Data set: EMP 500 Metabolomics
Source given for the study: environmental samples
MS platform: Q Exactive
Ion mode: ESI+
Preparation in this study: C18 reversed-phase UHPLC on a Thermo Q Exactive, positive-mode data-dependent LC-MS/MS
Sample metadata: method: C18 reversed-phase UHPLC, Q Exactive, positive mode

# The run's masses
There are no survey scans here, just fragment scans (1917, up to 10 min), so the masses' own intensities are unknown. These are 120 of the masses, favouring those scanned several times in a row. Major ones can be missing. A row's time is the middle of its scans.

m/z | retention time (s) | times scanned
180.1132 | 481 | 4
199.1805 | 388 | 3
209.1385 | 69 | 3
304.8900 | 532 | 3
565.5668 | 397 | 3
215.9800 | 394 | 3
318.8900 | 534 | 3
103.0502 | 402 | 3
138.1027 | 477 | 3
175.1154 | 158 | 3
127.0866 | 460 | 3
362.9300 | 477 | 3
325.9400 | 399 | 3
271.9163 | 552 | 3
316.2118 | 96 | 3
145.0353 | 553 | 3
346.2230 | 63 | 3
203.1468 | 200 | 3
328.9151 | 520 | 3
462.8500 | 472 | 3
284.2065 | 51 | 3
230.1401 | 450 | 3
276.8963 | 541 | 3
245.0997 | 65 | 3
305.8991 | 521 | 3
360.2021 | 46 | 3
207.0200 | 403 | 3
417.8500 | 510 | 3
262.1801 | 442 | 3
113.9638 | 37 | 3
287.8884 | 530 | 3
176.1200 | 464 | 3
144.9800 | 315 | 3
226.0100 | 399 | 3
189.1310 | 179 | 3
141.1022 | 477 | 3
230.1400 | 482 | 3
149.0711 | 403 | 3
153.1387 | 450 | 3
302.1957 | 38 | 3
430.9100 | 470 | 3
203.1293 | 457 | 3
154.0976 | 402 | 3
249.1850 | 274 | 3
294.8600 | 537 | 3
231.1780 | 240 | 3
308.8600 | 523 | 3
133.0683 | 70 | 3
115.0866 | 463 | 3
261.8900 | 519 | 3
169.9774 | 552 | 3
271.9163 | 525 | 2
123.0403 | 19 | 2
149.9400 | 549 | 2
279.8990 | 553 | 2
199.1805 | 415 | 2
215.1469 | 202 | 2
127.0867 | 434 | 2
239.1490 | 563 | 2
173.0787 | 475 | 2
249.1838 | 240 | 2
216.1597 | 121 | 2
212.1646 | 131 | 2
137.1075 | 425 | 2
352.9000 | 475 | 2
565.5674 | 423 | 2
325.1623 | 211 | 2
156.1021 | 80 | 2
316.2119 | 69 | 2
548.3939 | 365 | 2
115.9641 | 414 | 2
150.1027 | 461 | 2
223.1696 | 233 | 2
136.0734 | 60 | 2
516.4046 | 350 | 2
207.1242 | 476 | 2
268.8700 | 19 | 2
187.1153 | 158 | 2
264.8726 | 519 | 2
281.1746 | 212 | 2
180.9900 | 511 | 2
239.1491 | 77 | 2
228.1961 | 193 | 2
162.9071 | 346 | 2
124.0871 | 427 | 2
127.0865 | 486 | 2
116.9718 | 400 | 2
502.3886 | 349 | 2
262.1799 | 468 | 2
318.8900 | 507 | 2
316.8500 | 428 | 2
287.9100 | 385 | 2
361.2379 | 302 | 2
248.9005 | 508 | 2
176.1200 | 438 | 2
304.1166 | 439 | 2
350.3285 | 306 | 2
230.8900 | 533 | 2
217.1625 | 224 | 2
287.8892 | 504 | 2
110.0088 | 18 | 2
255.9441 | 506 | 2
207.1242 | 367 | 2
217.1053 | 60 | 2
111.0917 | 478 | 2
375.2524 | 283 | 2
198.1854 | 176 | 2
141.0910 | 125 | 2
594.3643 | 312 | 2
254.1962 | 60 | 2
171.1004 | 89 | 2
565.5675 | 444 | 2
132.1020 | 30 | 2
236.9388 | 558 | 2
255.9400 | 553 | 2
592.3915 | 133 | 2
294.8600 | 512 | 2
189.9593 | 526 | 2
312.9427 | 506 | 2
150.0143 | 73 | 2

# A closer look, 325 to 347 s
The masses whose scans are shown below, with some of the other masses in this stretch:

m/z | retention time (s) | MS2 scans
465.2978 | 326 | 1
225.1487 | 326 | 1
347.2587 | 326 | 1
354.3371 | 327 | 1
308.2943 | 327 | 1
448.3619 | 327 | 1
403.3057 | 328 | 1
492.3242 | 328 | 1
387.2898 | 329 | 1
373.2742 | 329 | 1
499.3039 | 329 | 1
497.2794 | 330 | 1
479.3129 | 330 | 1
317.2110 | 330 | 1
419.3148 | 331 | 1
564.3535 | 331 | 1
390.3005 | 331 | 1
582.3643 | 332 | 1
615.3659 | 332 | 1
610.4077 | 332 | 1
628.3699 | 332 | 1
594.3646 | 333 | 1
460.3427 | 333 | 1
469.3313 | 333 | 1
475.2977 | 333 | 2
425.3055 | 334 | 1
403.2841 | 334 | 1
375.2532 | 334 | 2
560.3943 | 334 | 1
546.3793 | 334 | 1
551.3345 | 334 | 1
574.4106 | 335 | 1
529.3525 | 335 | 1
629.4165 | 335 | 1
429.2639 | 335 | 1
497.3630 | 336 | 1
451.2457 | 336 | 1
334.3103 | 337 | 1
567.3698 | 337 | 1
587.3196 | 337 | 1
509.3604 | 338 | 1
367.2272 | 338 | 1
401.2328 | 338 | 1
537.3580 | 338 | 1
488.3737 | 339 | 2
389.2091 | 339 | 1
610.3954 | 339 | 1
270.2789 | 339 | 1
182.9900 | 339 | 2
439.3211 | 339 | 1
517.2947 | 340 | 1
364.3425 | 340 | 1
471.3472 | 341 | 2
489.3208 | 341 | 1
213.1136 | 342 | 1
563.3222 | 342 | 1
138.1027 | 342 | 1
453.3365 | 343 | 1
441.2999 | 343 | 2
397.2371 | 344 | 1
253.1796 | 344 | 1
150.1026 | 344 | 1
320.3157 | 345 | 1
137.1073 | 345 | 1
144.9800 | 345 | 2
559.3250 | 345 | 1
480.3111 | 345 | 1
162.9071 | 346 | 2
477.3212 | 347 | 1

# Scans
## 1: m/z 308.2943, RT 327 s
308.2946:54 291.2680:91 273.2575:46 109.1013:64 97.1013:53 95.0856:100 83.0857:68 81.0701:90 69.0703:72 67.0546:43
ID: Ion C20H38NO+, likely [M+H]+ of C20H37NO; structure open.
Annotated peaks: 308.2946 C20H38NO+ (precursor) | 291.2680 C20H35O+ loss of NH3 | 273.2575 C20H33+ loss of H2O + NH3 | 109.1013 C8H13+ | 97.1013 C7H13+ | 95.0856 C7H11+ | 83.0857 C6H11+ | 81.0701 C6H9+ | 69.0703 C5H9+ | 67.0546 C5H7+

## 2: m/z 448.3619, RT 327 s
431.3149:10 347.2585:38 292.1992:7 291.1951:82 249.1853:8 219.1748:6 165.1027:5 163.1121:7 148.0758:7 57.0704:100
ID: By mass alone: 163.1121 C11H15O+, 57.0704 C4H9+.

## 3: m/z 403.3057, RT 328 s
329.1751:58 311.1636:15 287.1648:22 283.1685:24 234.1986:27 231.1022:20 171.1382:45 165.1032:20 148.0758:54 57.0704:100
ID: By mass alone: 57.0704 C4H9+.

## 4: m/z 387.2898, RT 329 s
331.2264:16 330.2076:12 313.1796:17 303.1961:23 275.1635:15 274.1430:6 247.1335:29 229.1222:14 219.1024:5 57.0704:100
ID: Composition C25H39O3+; not identified further.
Annotated peaks: 331.2264 C21H31O3+ loss of C4H8 | 303.1961 C19H27O3+ loss of C6H12 | 275.1635 C17H23O3+ | 247.1335 C15H19O3+ | 229.1222 C15H17O2+ | 219.1024 C13H15O3+ | 57.0704 C4H9+

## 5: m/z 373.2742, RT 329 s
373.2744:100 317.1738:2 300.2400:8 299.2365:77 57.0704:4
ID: Tentative composition C24H37O3+.
Annotated peaks: 373.2744 C24H37O3+ (precursor) | 299.2365 C21H31O+ loss of C3H6O2 | 57.0704 C4H9+
Ranked candidates for C24H36O3 [M+H]+: 3-Ethoxyandrosta-3,5-dien-17beta-ol propanoate, CCOC1=CC2=CCC3C(CCC4(C)C(OC(=O)CC)CCC34)C2(C)CC1 (0.22) | CCOC1=CC2=CCC3C(CCC4(C)C3CCC4(C)OC(=O)CC)C2CC1 (0.04) | CCC(=O)OC1CCC2(C)C(=CCC3C2CCC2(C)C(C(C)=O)CCC32)C1 (in silico) (0.04) | ethyl 2-[4-(cyclohexen-1-yl)phenoxy]decanoate, CCCCCCCCC(Oc1ccc(C2=CCCCC2)cc1)C(=O)OCC (0.03) | none of these (0.67)

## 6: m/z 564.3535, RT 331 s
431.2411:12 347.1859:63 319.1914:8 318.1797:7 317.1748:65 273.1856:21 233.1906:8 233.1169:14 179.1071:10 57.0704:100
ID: Ion C31H50NO8+, likely [M+NH4]+ of C31H46O8; structure open.
Annotated peaks: 431.2411 C25H35O6+ | 347.1859 C20H27O5+ | 319.1914 C19H27O4+ | 317.1748 C19H25O4+ | 273.1856 C18H25O2+ | 233.1906 C16H25O+ | 233.1169 C14H17O3+ | 179.1071 C11H15O2+ | 57.0704 C4H9+

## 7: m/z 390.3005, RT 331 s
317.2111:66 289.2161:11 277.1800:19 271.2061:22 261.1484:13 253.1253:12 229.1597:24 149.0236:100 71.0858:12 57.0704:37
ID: Composition C24H40NO3+; not identified further.
Annotated peaks: 317.2111 C20H29O3+ loss of C4H11N | 289.2161 C19H29O2+ | 277.1800 C17H25O3+ | 271.2061 C19H27O+ | 261.1484 C16H21O3+ | 229.1597 C16H21O+ | 149.0236 C8H5O3+ | 71.0858 C5H11+ | 57.0704 C4H9+

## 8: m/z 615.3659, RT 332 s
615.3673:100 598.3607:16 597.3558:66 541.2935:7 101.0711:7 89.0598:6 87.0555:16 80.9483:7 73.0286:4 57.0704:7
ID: Losses from the precursor: H2O to 597.3558. By mass alone: 101.0711 C4H9N2O+, 89.0598 C4H9O2+, 87.0555 C3H7N2O+, 73.0286 C3H5O2+, 57.0704 C4H9+. Tentative formulas, best first: C34H51N2O8+ 0.41.

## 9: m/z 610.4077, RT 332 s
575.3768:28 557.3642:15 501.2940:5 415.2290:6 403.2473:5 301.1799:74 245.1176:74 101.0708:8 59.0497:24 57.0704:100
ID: By mass alone: 101.0708 C4H9N2O+, 59.0497 C3H7O+, 57.0704 C4H9+.

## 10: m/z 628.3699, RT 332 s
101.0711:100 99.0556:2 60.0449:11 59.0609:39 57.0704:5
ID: Tentative composition C32H54NO11+. A better scan would help confirm this. Much of the strong signal is not assigned to this ion.

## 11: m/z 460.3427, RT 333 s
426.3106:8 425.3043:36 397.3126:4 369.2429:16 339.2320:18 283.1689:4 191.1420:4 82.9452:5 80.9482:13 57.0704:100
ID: Ion C28H46NO4+, likely [M+NH4]+ of C28H42O4; structure open.
Annotated peaks: 425.3043 C28H41O3+ loss of H2O + NH3 | 57.0704 C4H9+

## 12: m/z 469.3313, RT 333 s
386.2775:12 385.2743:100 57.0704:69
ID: Ion C30H45O4+, likely [M+H]+ of C30H44O4; structure open.
Annotated peaks: 385.2743 C25H37O3+ loss of C5H8O | 57.0704 C4H9+

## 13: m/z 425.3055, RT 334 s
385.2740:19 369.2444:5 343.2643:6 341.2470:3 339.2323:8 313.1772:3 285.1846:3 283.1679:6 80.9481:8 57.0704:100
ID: Appears at about the same time as scan 11, and together they fit one molecule, C28H42O4, as [M+NH4]+ there and [M+H-H2O]+ here. Going by this scan only: Tentative composition C21H46O6P+. A better scan would help confirm this.
Annotated peaks: 385.2740 C18H42O6P+ loss of C3H4 | 283.1679 C12H28O5P+ | 57.0704 C4H9+
Ranked candidates for C21H45O6P [M+H]+: CCCCCCCCCCCCCCCCCOCC(O)COP(=O)(O)OC (in silico) (0.11) | none of these (0.89)

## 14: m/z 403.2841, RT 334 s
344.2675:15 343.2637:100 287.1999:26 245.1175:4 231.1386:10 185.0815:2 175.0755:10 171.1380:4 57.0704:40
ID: Tentative composition C25H39O4+.
Annotated peaks: 343.2637 C23H35O2+ loss of C2H4O2 | 287.1999 C19H27O2+ | 245.1175 C15H17O3+ | 231.1386 C15H19O2+ | 175.0755 C11H11O2+ | 57.0704 C4H9+

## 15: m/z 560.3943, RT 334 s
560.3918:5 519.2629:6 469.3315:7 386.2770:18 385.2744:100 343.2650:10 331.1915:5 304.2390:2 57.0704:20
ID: Ion C33H54NO6+, likely [M+NH4]+ of C33H50O6; structure open. A better scan would help confirm this.
Annotated peaks: 560.3918 C33H54NO6+ (precursor) | 469.3315 C30H45O4+ loss of C3H9NO2 | 385.2744 C25H37O3+ | 343.2650 C23H35O2+ | 331.1915 C20H27O4+ | 57.0704 C4H9+

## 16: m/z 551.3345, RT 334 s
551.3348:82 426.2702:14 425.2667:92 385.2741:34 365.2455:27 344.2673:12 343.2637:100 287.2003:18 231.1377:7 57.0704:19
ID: Ion C32H48NaO6+, likely [M+Na]+ of C32H48O6; structure open.
Annotated peaks: 551.3348 C32H48NaO6+ (precursor) | 385.2741 C25H37O3+ | 365.2455 C23H34NaO2+ | 343.2637 C23H35O2+ | 287.2003 C19H27O2+ | 231.1377 C15H19O2+ | 57.0704 C4H9+

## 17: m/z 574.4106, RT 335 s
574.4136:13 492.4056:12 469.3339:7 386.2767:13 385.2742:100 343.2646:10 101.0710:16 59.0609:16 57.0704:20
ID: By mass alone: 101.0710 C4H9N2O+, 59.0609 C2H7N2+, 57.0704 C4H9+.

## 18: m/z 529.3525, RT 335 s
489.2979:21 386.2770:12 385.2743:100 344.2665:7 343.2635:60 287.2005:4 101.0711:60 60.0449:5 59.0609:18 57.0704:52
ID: Elutes with scan 16, and the two masses fit one molecule, C32H48O6, as [M+Na]+ there and [M+H]+ here. The ion is then C32H49O6+.
Annotated peaks: 385.2743 C25H37O3+ | 343.2635 C23H35O2+ | 287.2005 C19H27O2+ | 57.0704 C4H9+

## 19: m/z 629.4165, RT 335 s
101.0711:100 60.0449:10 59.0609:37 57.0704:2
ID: By mass alone: 101.0711 C4H9N2O+, 60.0449 C2H6NO+, 59.0609 C2H7N2+. Tentative formulas, best first: C36H57N2O7+ 0.22.

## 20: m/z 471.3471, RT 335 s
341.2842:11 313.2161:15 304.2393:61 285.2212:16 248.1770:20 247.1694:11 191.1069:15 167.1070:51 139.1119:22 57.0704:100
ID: Ion C30H47O4+, likely [M+H]+ of C30H46O4; structure open.
Annotated peaks: 341.2842 C24H37O+ | 313.2161 C21H29O2+ | 304.2393 C20H32O2+• | 285.2212 C20H29O+ | 248.1770 C16H24O2+• | 247.1694 C16H23O2+ | 191.1069 C12H15O2+ | 167.1070 C10H15O2+ | 139.1119 C9H15O+ | 57.0704 C4H9+

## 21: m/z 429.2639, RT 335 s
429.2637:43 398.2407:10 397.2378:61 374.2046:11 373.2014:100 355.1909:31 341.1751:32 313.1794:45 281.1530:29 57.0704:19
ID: Ion C26H37O5+, likely [M+H]+ of C26H36O5; structure open.
Annotated peaks: 429.2637 C26H37O5+ (precursor) | 397.2378 C25H33O4+ loss of CH4O | 373.2014 C22H29O5+ loss of C4H8 | 355.1909 C22H27O4+ loss of C4H10O | 341.1751 C21H25O4+ loss of C5H12O | 313.1794 C20H25O3+ | 281.1530 C19H21O2+ | 57.0704 C4H9+

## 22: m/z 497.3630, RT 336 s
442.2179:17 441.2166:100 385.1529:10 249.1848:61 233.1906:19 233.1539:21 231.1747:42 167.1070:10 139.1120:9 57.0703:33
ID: Composition C32H49O4+; not identified further.
Annotated peaks: 249.1848 C16H25O2+ | 233.1906 C16H25O+ | 233.1539 C15H21O2+ | 231.1747 C16H23O+ | 167.1070 C10H15O2+ | 139.1120 C9H15O+ | 57.0703 C4H9+

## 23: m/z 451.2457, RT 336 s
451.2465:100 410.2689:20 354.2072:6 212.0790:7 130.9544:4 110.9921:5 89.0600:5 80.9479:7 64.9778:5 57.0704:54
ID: Elutes with scan 21, and together they fit one molecule, C26H36O5, as [M+H]+ there and [M+Na]+ here. Going by this scan only: By mass alone: 89.0600 C4H9O2+, 57.0704 C4H9+.

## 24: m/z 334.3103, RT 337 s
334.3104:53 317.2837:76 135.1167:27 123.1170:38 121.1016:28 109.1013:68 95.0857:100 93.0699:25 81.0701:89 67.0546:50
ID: Composition C22H40NO+; not identified further. Class: Fatty Acyls.
Annotated peaks: 334.3104 C22H40NO+ (precursor) | 317.2837 C22H37O+ loss of NH3 | 135.1167 C10H15+ | 123.1170 C9H15+ | 121.1016 C9H13+ | 109.1013 C8H13+ | 95.0857 C7H11+ | 93.0699 C7H9+ | 81.0701 C6H9+ | 67.0546 C5H7+

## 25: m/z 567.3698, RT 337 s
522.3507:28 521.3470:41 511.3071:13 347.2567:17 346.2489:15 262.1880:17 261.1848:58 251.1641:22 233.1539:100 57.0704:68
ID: Losses from the precursor: CH3NO to 522.3507, C4H8 to 511.3071. By mass alone: 57.0704 C4H9+.

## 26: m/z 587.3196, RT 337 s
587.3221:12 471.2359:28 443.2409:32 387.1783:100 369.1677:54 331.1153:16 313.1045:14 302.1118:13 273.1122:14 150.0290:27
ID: Ion C31H48NaO9+, likely [M+Na]+ of C31H48O9; structure open.
Annotated peaks: 587.3221 C31H48NaO9+ (precursor) | 471.2359 C25H36NaO7+ | 387.1783 C20H28NaO6+ | 369.1677 C20H26NaO5+ | 331.1153 C16H20NaO6+ | 313.1045 C16H18NaO5+ | 302.1118 C15H19NaO5+• | 273.1122 C16H17O4+

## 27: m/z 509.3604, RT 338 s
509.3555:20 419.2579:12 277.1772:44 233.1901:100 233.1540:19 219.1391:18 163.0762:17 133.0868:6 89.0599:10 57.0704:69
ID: Tentative composition C31H50NaO4+. This ion alone may not settle the call.
Annotated peaks: 509.3555 C31H50NaO4+ (precursor) | 277.1772 C15H26NaO3+ | 233.1901 C16H25O+ | 233.1540 C15H21O2+ | 219.1391 C14H19O2+ | 163.0762 C10H11O2+ | 57.0704 C4H9+

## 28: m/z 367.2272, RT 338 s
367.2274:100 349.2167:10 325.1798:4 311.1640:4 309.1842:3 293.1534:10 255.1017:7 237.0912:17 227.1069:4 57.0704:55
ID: Composition C24H31O3+; not identified further.
Annotated peaks: 367.2274 C24H31O3+ (precursor) | 349.2167 C24H29O2+ loss of H2O | 325.1798 C21H25O3+ loss of C3H6 | 311.1640 C20H23O3+ loss of C4H8 | 309.1842 C21H25O2+ loss of C3H6O | 293.1534 C20H21O2+ loss of C4H10O | 255.1017 C16H15O3+ | 237.0912 C16H13O2+ | 227.1069 C15H15O2+ | 57.0704 C4H9+

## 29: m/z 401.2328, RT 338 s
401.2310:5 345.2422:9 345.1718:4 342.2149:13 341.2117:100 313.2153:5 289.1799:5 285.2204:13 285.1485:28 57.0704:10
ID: Ion C24H33O5+, likely [M+H]+ of C24H32O5; structure open.
Annotated peaks: 401.2310 C24H33O5+ (precursor) | 345.2422 C22H33O3+ loss of C2O2 | 341.2117 C22H29O3+ loss of C2H4O2 | 313.2153 C21H29O2+ loss of C3H4O3 | 289.1799 C18H25O3+ | 285.2204 C20H29O+ | 285.1485 C18H21O3+ | 57.0704 C4H9+

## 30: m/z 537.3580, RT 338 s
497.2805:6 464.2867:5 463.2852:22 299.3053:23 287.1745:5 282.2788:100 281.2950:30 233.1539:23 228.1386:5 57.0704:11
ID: By mass alone: 57.0704 C4H9+. Tentative formulas, best first: C26H53N2O7S+ 0.31.

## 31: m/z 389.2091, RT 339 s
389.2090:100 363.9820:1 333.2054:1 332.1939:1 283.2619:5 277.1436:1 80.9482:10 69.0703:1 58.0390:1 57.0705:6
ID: Composition C24H30NaO3+; not identified further. This ion alone may not settle the call.

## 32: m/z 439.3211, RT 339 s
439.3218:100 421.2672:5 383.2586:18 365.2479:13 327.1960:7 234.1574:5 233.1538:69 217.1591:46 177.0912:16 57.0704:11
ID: Composition C29H43O3+; not identified further. Class: Benzene and substituted derivatives. May be an in-source fragment.
Annotated peaks: 439.3218 C29H43O3+ (precursor) | 383.2586 C25H35O3+ loss of C4H8 | 365.2479 C25H33O2+ loss of C4H10O | 327.1960 C21H27O3+ | 233.1538 C15H21O2+ | 217.1591 C15H21O+ | 177.0912 C11H13O2+ | 57.0704 C4H9+

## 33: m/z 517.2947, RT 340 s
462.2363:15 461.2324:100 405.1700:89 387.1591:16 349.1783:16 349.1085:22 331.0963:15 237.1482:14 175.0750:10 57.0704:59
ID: Tentative composition C33H41O5+.
Annotated peaks: 461.2324 C29H33O5+ loss of C4H8 | 405.1700 C25H25O5+ | 387.1591 C25H23O4+ | 349.1783 C23H25O3+ | 349.1085 C21H17O5+ | 331.0963 C21H15O4+ | 237.1482 C14H21O3+ | 175.0750 C11H11O2+ | 57.0704 C4H9+

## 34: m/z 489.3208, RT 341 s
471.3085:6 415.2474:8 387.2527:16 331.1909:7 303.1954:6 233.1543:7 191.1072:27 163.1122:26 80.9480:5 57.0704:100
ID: Composition C29H45O6+; not identified further.
Annotated peaks: 471.3085 C29H43O5+ loss of H2O | 415.2474 C25H35O5+ loss of C4H10O | 387.2527 C24H35O4+ | 331.1909 C20H27O4+ | 303.1954 C19H27O3+ | 233.1543 C15H21O2+ | 191.1072 C12H15O2+ | 163.1122 C11H15O+ | 57.0704 C4H9+

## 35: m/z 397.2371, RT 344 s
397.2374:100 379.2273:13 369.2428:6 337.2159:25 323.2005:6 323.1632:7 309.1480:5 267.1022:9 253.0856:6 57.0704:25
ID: Composition C25H33O4+; not identified further.
Annotated peaks: 397.2374 C25H33O4+ (precursor) | 379.2273 C25H31O3+ loss of H2O | 369.2428 C24H33O3+ loss of CO | 337.2159 C23H29O2+ loss of C2H4O2 | 323.2005 C22H27O2+ loss of C3H6O2 | 323.1632 C21H23O3+ loss of C4H10O | 309.1480 C20H21O3+ loss of C5H12O | 267.1022 C17H15O3+ | 253.0856 C16H13O3+ | 57.0704 C4H9+

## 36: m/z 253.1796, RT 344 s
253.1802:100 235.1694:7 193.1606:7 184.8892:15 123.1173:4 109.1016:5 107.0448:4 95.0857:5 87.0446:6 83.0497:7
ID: Composition C15H25O3+; not identified further.
Annotated peaks: 253.1802 C15H25O3+ (precursor) | 235.1694 C15H23O2+ loss of H2O | 123.1173 C9H15+ | 109.1016 C8H13+ | 95.0857 C7H11+ | 87.0446 C4H7O2+ | 83.0497 C5H7O+
Ranked candidates for C15H24O3 [M+H]+: CC1=C(CCC(O)=CCC(=O)O)C(C)(C)CCC1 (0.10) | CC(C)=CCCC(C)=CC(=O)OCC1(CO)CC1 (0.07) | none of these (0.83)

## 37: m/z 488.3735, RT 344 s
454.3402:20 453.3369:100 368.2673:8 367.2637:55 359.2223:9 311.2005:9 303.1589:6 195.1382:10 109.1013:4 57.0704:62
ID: Comes out with scan 20, and together they fit one molecule, C30H46O4, as [M+H]+ there and [M+NH4]+ here. So this ion is probably C30H50NO4+.
Annotated peaks: 453.3369 C30H45O3+ loss of H2O + NH3 | 359.2223 C22H31O4+ | 303.1589 C18H23O4+ | 195.1382 C12H19O2+ | 109.1013 C8H13+ | 57.0704 C4H9+

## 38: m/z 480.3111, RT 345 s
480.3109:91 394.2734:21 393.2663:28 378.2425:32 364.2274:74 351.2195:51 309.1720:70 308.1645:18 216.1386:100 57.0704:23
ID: Ion C30H42NO4+, likely [M+H]+ of C30H41NO4; structure open.
Annotated peaks: 480.3109 C30H42NO4+ (precursor) | 394.2734 C26H36NO2+ loss of C4H6O2 | 393.2663 C26H35NO2+• | 378.2425 C25H32NO2+ | 364.2274 C24H30NO2+ | 351.2195 C23H29NO2+• | 309.1720 C20H23NO2+• | 308.1645 C20H22NO2+ | 216.1386 C14H18NO+ | 57.0704 C4H9+

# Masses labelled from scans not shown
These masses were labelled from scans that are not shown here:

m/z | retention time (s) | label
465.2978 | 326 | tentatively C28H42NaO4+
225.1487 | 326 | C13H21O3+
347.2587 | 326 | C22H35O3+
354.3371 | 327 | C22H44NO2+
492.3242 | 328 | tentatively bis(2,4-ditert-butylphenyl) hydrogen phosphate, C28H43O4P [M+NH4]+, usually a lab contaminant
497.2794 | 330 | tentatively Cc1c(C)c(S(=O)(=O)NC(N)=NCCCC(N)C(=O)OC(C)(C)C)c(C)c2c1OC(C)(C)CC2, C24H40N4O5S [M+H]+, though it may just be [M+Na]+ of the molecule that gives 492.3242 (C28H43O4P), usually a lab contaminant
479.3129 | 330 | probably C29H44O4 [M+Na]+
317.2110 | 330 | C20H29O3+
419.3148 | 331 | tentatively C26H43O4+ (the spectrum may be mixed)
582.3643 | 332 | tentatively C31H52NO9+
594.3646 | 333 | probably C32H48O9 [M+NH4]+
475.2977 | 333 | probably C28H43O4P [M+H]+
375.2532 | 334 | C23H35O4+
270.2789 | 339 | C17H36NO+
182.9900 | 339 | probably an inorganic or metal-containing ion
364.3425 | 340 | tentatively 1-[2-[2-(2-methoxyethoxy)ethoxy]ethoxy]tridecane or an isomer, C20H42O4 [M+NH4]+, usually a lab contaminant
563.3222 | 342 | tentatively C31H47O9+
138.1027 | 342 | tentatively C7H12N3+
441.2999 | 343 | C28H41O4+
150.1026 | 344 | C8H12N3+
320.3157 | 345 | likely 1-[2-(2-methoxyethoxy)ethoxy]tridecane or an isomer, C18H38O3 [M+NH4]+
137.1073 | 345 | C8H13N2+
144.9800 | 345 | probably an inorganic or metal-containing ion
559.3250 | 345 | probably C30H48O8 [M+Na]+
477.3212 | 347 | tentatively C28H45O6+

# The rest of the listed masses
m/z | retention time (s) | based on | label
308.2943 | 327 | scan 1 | probably C20H37NO [M+H]+
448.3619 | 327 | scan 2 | no label
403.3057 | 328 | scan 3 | no label
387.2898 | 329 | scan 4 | C25H39O3+
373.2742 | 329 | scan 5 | tentatively C24H37O3+
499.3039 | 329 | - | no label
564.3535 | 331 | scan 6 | probably C31H46O8 [M+NH4]+
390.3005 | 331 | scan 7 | C24H40NO3+
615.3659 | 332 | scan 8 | no label
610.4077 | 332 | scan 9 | no label
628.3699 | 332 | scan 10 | tentatively C32H54NO11+ (the spectrum may be mixed)
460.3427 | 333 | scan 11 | probably C28H42O4 [M+NH4]+
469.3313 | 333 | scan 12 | probably C30H44O4 [M+H]+
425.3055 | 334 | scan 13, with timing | tentatively C21H46O6P+, though it may just be [M+H-H2O]+ of the molecule that gives 460.3427 (C28H42O4)
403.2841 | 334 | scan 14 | tentatively C25H39O4+
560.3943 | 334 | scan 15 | probably C33H50O6 [M+NH4]+
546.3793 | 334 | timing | probably [M+NH4]+ of the molecule that gives 529.3525 (C32H48O6)
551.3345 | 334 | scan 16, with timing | probably [M+Na]+ of the molecule that gives 529.3525 (C32H48O6)
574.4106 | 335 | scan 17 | no label
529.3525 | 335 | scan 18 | probably C32H48O6 [M+H]+
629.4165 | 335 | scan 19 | no label
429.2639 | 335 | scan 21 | probably C26H36O5 [M+H]+
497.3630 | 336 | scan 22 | C32H49O4+
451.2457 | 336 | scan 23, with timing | probably [M+Na]+ of the molecule that gives 429.2639 (C26H36O5)
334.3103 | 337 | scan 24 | C22H40NO+
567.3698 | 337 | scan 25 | no label
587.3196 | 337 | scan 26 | probably C31H48O9 [M+Na]+
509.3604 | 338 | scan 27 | tentatively C31H50NaO4+
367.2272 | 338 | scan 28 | C24H31O3+
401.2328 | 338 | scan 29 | probably C24H32O5 [M+H]+
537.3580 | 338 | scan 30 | no label
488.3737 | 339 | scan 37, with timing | probably [M+NH4]+ of the molecule that gives 471.3472 (C30H46O4)
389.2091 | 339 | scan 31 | probably C24H30NaO3+
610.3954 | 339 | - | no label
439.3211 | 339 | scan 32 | C29H43O3+
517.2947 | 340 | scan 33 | tentatively C33H41O5+
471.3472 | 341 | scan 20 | probably C30H46O4 [M+H]+
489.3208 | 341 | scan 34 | C29H45O6+
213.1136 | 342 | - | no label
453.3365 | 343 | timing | probably [M+H-H2O]+ of the molecule that gives 471.3472 (C30H46O4)
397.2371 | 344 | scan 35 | C25H33O4+
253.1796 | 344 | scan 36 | C15H25O3+
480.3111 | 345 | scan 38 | probably C30H41NO4 [M+H]+
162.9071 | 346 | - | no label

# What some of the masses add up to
- At 335 s, 3 masses probably come from one molecule, C32H48O6: 529.3525 [M+H]+, 551.3345 [M+Na]+ and 546.3793 [M+NH4]+.
- At 335 s, 2 masses probably come from one molecule, C26H36O5: 429.2639 [M+H]+ and 451.2457 [M+Na]+.
- At 341 s, 3 masses probably come from one molecule, C30H46O4: 471.3472 [M+H]+, 488.3737 [M+NH4]+ and 453.3365 [M+H-H2O]+.